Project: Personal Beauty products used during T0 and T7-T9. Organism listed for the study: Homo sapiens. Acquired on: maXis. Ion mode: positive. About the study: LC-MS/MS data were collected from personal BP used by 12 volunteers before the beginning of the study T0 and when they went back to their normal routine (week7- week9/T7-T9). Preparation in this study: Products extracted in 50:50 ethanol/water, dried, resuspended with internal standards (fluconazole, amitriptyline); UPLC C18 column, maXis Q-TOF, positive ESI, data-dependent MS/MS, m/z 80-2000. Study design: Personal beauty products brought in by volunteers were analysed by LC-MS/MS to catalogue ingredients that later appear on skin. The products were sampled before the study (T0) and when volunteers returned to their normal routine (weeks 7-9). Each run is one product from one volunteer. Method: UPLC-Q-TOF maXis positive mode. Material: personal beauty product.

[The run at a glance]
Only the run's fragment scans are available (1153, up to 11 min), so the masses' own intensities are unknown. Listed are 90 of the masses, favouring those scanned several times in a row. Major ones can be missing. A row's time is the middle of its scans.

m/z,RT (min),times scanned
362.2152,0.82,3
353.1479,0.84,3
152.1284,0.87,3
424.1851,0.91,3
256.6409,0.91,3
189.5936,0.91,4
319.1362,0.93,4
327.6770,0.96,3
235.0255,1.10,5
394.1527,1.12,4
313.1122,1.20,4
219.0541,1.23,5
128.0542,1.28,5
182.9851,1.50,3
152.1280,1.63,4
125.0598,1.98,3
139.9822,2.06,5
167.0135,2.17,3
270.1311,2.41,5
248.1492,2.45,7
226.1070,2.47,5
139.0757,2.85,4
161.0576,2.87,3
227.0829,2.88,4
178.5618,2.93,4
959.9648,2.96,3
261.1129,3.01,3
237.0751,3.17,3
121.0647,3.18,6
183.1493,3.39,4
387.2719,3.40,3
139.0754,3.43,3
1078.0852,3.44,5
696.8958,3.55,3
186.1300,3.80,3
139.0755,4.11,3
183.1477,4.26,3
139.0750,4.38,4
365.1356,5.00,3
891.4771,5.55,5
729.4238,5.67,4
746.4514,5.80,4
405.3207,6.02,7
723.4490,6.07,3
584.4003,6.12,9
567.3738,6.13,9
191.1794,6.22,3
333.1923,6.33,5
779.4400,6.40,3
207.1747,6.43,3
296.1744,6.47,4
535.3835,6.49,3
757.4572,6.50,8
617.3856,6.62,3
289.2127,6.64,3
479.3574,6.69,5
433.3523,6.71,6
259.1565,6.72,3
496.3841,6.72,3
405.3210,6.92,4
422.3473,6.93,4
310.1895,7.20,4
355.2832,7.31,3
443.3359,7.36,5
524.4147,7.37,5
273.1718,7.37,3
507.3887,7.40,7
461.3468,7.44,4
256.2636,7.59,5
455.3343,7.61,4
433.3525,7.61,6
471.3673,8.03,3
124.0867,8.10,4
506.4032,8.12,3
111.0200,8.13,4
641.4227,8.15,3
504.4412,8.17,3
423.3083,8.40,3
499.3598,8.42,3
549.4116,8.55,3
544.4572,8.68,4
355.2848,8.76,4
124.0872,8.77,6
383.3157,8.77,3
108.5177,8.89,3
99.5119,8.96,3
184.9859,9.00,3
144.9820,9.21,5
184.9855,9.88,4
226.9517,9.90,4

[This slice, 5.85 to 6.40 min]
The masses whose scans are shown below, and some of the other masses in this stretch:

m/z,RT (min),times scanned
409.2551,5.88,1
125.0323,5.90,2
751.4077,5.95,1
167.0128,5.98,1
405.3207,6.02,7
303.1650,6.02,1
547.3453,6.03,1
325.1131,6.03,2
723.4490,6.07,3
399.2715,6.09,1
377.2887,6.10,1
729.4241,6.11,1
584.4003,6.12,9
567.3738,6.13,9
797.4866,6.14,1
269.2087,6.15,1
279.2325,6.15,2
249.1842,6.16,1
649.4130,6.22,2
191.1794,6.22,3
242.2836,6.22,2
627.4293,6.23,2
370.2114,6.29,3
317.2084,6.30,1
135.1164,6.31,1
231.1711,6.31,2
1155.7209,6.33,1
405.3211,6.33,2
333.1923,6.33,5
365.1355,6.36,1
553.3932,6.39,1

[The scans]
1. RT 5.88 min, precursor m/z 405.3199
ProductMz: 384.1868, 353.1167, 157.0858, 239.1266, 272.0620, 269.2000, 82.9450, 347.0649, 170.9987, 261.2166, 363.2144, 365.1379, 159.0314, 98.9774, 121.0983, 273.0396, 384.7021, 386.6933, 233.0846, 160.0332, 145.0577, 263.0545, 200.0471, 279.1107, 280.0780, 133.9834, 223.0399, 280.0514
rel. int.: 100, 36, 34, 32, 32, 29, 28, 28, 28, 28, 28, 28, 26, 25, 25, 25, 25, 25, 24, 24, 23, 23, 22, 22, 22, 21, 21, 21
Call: Ion formula probably C22H45O6+. This scan alone may not settle the call. Much of the strong signal is not assigned to this ion.

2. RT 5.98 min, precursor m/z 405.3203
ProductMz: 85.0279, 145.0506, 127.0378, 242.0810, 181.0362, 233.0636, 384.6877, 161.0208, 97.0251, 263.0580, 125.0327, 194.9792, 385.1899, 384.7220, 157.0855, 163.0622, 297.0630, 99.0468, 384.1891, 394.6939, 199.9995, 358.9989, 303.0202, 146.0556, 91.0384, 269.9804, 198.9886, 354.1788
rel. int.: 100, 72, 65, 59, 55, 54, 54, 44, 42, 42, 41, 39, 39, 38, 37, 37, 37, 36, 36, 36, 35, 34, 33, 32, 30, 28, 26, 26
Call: Ion formula probably C22H45O6+. Much of the strong signal is not assigned to this ion.

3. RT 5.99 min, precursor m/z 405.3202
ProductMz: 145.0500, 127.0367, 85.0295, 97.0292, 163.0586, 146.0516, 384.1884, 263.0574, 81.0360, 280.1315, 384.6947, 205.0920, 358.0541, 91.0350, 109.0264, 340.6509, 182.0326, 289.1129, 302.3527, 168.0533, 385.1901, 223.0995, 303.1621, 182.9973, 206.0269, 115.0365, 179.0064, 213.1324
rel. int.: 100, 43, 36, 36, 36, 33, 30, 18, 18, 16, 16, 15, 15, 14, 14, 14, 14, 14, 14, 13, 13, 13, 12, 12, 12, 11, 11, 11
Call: Ion formula probably C22H45O6+. Much of the strong signal is not assigned to this ion.

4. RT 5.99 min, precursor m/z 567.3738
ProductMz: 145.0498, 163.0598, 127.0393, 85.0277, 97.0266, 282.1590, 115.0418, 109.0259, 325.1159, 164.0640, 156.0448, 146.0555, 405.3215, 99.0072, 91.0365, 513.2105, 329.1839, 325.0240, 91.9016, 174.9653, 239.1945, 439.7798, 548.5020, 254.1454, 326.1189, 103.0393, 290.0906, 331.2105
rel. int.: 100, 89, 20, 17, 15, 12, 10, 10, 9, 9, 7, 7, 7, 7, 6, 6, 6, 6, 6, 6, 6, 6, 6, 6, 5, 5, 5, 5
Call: C28H55O11+; most likely C28H54O11 as [M+H]+. No structure assigned.
Annotated peaks: 85.0277: C4H5O2+ | 99.0072: C4H3O3+ | 103.0393: C4H7O3+ | 127.0393: C6H7O3+ | 145.0498: C6H9O4+ | 163.0598: C6H11O5+ | 331.2105: C17H31O6+ | 405.3215: C22H45O6+
Chance of each structure for C28H54O11 [M+H]+: 0.11 CCCCCCCCCCCCCCCCOC1OC(CO)C(OC2OC(CO)C(O)C(O)C2O)C(O)C1O | 0.09 CCCCCCCCCCCCCCCCOC1OC(CO)C(O)C(O)C1OC1OC(CO)C(O)C(O)C1O | 0.80 something else

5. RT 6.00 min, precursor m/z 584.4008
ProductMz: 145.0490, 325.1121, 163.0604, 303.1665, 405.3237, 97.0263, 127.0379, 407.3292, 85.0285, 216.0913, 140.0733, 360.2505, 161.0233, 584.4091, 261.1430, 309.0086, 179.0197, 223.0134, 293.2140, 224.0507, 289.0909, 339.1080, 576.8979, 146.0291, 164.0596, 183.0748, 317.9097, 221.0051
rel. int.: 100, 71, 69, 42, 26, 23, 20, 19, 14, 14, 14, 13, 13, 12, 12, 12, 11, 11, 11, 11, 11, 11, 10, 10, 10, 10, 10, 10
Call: Comes out with scan 4, and the two masses fit one molecule, C28H54O11, as [M+H]+ there and [M+NH4]+ here. That would make the ion C28H58NO11+.
Annotated peaks: 85.0285: C4H5O2+ | 127.0379: C6H7O3+ | 145.0490: C6H9O4+ | 161.0233: C9H5O3+ | 163.0604: C6H11O5+ | 179.0197: C5H7O7+ | 289.0909: C12H17O8+

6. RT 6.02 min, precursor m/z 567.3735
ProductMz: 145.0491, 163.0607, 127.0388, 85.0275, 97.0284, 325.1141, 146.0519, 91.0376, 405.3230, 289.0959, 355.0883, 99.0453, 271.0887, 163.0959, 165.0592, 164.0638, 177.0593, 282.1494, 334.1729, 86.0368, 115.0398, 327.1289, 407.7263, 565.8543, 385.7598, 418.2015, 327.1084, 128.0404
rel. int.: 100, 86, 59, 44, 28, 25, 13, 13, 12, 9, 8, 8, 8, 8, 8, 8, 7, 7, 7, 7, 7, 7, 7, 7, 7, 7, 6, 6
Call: C28H55O11+; most likely C28H54O11 as [M+H]+. No structure assigned.
Annotated peaks: 85.0275: C4H5O2+ | 91.0376: C3H7O3+ | 97.0284: C5H5O2+ | 99.0453: C5H7O2+ | 115.0398: C5H7O3+ | 127.0388: C6H7O3+ | 145.0491: C6H9O4+ | 163.0607: C6H11O5+ | 163.0959: C7H15O4+ | 325.1141: C12H21O10+ | 327.1289: C12H23O10+ | 405.3230: C22H45O6+
Chance of each structure for C28H54O11 [M+H]+: 0.11 CCCCCCCCCCCCCCCCOC1OC(CO)C(OC2OC(CO)C(O)C(O)C2O)C(O)C1O | 0.09 CCCCCCCCCCCCCCCCOC1OC(CO)C(O)C(O)C1OC1OC(CO)C(O)C(O)C1O | 0.80 something else

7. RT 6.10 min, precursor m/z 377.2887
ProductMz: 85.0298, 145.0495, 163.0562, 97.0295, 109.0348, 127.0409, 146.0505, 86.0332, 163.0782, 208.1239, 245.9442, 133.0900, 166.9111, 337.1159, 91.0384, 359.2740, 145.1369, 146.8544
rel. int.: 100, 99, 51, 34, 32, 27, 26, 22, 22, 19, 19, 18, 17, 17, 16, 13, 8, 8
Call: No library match. No confident formula. By mass alone: 97.0295 C5H5O2+, 91.0384 C3H7O3+.

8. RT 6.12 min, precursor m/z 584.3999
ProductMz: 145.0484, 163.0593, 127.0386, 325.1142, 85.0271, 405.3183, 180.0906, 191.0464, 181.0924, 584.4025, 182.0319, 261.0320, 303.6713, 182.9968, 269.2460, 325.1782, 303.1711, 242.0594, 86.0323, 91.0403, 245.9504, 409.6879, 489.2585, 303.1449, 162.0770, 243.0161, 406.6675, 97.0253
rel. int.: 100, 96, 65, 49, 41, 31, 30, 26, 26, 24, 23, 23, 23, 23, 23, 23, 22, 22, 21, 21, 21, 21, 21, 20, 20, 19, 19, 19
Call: Appears at about the same time as scan 4, and the two masses fit one molecule, C28H54O11, as [M+H]+ there and [M+NH4]+ here. That would make the ion C28H58NO11+.

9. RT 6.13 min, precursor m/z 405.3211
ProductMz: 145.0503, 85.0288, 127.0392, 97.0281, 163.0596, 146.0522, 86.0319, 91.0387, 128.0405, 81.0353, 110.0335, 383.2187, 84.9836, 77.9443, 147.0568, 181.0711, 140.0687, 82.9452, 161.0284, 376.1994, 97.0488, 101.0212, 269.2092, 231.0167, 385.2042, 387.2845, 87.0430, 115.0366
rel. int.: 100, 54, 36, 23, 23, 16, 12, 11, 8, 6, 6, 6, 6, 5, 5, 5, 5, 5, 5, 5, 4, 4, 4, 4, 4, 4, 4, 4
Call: C22H45O6+; most likely C22H44O6 as [M+H]+. No structure assigned. Likely class: Fatty Acyls.
Annotated peaks: 85.0288: C4H5O2+ | 87.0430: C4H7O2+ | 91.0387: C3H7O3+ | 97.0281: C5H5O2+ | 127.0392: C6H7O3+ | 145.0503: C6H9O4+ | 163.0596: C6H11O5+ | 181.0711: C6H13O6+
Chance of each structure for C22H44O6 [M+H]+: 0.32 2-hexadecoxy-6-(hydroxymethyl)oxane-3,4,5-triol, CCCCCCCCCCCCCCCCOC1OC(CO)C(O)C(O)C1O | 0.68 something else

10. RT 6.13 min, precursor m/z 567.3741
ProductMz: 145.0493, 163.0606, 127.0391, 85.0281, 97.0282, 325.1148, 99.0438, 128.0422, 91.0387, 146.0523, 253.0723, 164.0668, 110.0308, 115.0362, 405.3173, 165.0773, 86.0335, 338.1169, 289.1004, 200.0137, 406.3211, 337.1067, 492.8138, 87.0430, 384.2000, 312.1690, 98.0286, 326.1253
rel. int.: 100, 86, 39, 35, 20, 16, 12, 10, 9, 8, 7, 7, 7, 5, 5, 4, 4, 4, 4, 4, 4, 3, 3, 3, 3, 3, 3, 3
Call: C28H55O11+; most likely C28H54O11 as [M+H]+. No structure assigned.
Annotated peaks: 85.0281: C4H5O2+ | 91.0387: C3H7O3+ | 97.0282: C5H5O2+ | 99.0438: C5H7O2+ | 127.0391: C6H7O3+ | 145.0493: C6H9O4+ | 163.0606: C6H11O5+ | 253.0723: C12H13O6+ | 325.1148: C12H21O10+ | 405.3173: C22H45O6+
Chance of each structure for C28H54O11 [M+H]+: 0.11 CCCCCCCCCCCCCCCCOC1OC(CO)C(OC2OC(CO)C(O)C(O)C2O)C(O)C1O | 0.09 CCCCCCCCCCCCCCCCOC1OC(CO)C(O)C(O)C1OC1OC(CO)C(O)C(O)C1O | 0.80 something else

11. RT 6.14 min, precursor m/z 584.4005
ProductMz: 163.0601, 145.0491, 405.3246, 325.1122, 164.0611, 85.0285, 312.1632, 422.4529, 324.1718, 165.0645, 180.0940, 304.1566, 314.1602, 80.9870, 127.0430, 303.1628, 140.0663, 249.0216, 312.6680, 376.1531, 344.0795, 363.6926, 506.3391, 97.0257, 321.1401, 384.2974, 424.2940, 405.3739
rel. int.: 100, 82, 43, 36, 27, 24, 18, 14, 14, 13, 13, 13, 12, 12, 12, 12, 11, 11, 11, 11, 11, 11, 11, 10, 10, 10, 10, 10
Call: Appears at about the same time as scan 4, and together they fit one molecule, C28H54O11, as [M+H]+ there and [M+NH4]+ here. So this ion is probably C28H58NO11+.
Annotated peaks: 85.0285: C4H5O2+ | 145.0491: C6H9O4+ | 163.0601: C6H11O5+ | 304.1566: C17H22NO4+ | 312.1632: C12H26NO8+ | 314.1602: C15H24NO6+ | 405.3739: C27H49O2+

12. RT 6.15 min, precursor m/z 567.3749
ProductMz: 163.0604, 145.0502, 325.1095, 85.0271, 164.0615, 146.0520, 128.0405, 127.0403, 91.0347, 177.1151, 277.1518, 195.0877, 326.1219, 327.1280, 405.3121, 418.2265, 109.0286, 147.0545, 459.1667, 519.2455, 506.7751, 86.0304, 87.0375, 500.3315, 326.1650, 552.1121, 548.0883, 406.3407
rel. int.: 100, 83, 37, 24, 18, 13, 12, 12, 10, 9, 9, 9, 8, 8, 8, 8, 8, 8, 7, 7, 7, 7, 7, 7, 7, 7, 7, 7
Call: Ion formula probably C28H55O11+.
Annotated peaks: 85.0271: C4H5O2+ | 109.0286: C6H5O2+ | 145.0502: C6H9O4+ | 163.0604: C6H11O5+ | 195.0877: C7H15O6+ | 327.1280: C12H23O10+
Chance of each structure for C28H54O11 [M+H]+: 0.29 CCCCCCCCCCCCCCCCOC1OC(CO)C(OC2OC(CO)C(O)C(O)C2O)C(O)C1O | 0.07 CCCCCCCCCCCCCCCCOC1OC(COC2OC(CO)C(O)C(O)C2O)C(O)C(O)C1O | 0.07 CCCCCCCCCCCCCCCCOC1OC(CO)C(O)C(O)C1OC1OC(CO)C(O)C(O)C1O | 0.04 CCCCCCCCC(CCCCCC)COC1OC(CO)C(OC2OC(CO)C(O)C(O)C2O)C(O)C1O | 0.53 something else

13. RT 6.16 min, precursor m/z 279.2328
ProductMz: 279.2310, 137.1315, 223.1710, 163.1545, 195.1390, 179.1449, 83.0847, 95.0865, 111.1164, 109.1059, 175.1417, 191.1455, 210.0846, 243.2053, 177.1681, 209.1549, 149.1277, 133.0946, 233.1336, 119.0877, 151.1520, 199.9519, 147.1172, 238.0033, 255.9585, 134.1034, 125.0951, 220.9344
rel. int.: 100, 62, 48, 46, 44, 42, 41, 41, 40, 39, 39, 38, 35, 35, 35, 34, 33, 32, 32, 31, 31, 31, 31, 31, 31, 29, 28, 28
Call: Composition C18H31O2+; not identified further. Much of the strong signal is not assigned to this ion.

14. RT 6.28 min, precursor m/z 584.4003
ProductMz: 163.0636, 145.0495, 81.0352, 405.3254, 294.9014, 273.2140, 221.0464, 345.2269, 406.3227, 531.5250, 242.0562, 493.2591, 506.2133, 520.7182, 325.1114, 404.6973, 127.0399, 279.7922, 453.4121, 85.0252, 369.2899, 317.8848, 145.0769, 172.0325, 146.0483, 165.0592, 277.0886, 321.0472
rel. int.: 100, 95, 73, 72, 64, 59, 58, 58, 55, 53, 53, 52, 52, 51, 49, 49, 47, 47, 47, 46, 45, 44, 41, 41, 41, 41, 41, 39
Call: This mass peaks at the same time as that of scan 4, and together they fit one molecule, C28H54O11, as [M+H]+ there and [M+NH4]+ here. The ion is then C28H58NO11+.

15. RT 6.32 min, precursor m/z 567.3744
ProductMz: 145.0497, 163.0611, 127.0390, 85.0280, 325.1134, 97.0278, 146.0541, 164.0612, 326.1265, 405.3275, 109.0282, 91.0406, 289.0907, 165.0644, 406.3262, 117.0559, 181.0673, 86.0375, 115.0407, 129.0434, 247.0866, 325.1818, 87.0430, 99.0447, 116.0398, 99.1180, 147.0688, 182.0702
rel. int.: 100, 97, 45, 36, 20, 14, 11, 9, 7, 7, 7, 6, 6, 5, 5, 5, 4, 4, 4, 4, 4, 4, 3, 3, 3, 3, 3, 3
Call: C28H55O11+; most likely C28H54O11 as [M+H]+. No structure assigned.
Annotated peaks: 85.0280: C4H5O2+ | 97.0278: C5H5O2+ | 109.0282: C6H5O2+ | 117.0559: C5H9O3+ | 127.0390: C6H7O3+ | 145.0497: C6H9O4+ | 163.0611: C6H11O5+ | 289.0907: C12H17O8+ | 325.1134: C12H21O10+
Chance of each structure for C28H54O11 [M+H]+: 0.11 CCCCCCCCCCCCCCCCOC1OC(CO)C(OC2OC(CO)C(O)C(O)C2O)C(O)C1O | 0.09 CCCCCCCCCCCCCCCCOC1OC(CO)C(O)C(O)C1OC1OC(CO)C(O)C(O)C1O | 0.80 something else

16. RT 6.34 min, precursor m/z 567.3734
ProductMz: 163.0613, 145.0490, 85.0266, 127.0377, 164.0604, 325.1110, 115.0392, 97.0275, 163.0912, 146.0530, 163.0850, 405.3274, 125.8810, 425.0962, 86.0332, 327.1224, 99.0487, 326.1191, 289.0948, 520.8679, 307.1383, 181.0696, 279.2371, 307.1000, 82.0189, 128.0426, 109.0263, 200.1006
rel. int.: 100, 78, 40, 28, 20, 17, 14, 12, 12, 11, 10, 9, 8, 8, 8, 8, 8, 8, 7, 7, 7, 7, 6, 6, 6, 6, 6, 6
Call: C28H55O11+; most likely C28H54O11 as [M+H]+. No structure assigned.
Annotated peaks: 97.0275: C5H5O2+ | 115.0392: C5H7O3+ | 127.0377: C6H7O3+ | 145.0490: C6H9O4+ | 163.0613: C6H11O5+ | 181.0696: C6H13O6+ | 307.1000: C12H19O9+ | 307.1383: C13H23O8+ | 325.1110: C12H21O10+
Chance of each structure for C28H54O11 [M+H]+: 0.11 CCCCCCCCCCCCCCCCOC1OC(CO)C(OC2OC(CO)C(O)C(O)C2O)C(O)C1O | 0.09 CCCCCCCCCCCCCCCCOC1OC(CO)C(O)C(O)C1OC1OC(CO)C(O)C(O)C1O | 0.80 something else

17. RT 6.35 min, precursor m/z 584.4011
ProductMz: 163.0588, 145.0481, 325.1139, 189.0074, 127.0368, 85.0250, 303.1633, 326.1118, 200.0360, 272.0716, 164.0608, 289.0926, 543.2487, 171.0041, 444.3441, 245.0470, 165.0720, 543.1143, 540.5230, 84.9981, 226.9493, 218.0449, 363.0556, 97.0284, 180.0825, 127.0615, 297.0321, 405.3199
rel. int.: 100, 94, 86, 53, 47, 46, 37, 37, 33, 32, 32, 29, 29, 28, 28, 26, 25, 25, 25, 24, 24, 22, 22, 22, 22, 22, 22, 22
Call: This mass peaks at the same time as that of scan 4, and together they fit one molecule, C28H54O11, as [M+H]+ there and [M+NH4]+ here. That would make the ion C28H58NO11+.

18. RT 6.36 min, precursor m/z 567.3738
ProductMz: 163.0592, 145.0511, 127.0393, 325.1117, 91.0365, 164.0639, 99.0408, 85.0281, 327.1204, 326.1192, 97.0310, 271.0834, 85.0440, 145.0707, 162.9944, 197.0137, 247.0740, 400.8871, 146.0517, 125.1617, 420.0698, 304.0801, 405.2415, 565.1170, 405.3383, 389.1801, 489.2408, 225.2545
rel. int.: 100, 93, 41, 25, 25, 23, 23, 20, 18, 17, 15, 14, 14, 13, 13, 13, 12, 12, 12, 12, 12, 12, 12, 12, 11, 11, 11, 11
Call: Ion formula probably C28H55O11+. Much of the strong signal is not assigned to this ion.

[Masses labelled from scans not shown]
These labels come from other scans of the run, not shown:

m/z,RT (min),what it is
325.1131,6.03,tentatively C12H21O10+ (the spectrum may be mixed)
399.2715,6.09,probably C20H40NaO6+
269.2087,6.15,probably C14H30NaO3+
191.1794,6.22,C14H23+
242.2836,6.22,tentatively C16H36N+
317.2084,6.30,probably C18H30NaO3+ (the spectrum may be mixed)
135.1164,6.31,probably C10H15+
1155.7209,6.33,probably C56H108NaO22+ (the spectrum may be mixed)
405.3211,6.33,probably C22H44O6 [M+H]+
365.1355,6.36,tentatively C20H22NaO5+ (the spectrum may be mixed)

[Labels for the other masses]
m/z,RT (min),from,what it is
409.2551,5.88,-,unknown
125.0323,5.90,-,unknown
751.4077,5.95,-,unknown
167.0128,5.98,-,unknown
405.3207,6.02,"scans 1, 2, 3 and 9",probably C22H44O6 [M+H]+
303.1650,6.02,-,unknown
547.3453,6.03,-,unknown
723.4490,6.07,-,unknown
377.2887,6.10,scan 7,unknown
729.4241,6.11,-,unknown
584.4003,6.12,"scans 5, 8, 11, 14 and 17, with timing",probably [M+NH4]+ of the molecule that gives 567.3738 (C28H54O11)
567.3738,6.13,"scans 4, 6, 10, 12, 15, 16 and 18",probably C28H54O11 [M+H]+
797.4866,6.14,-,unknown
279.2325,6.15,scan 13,probably C18H31O2+ (the spectrum may be mixed)
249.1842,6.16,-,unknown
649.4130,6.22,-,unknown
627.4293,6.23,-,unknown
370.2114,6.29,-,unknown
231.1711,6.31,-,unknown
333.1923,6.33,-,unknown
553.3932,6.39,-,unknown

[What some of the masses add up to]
- At 6.13 min, 2 masses probably come from one molecule, C28H54O11: 567.3738 [M+H]+ and 584.4003 [M+NH4]+.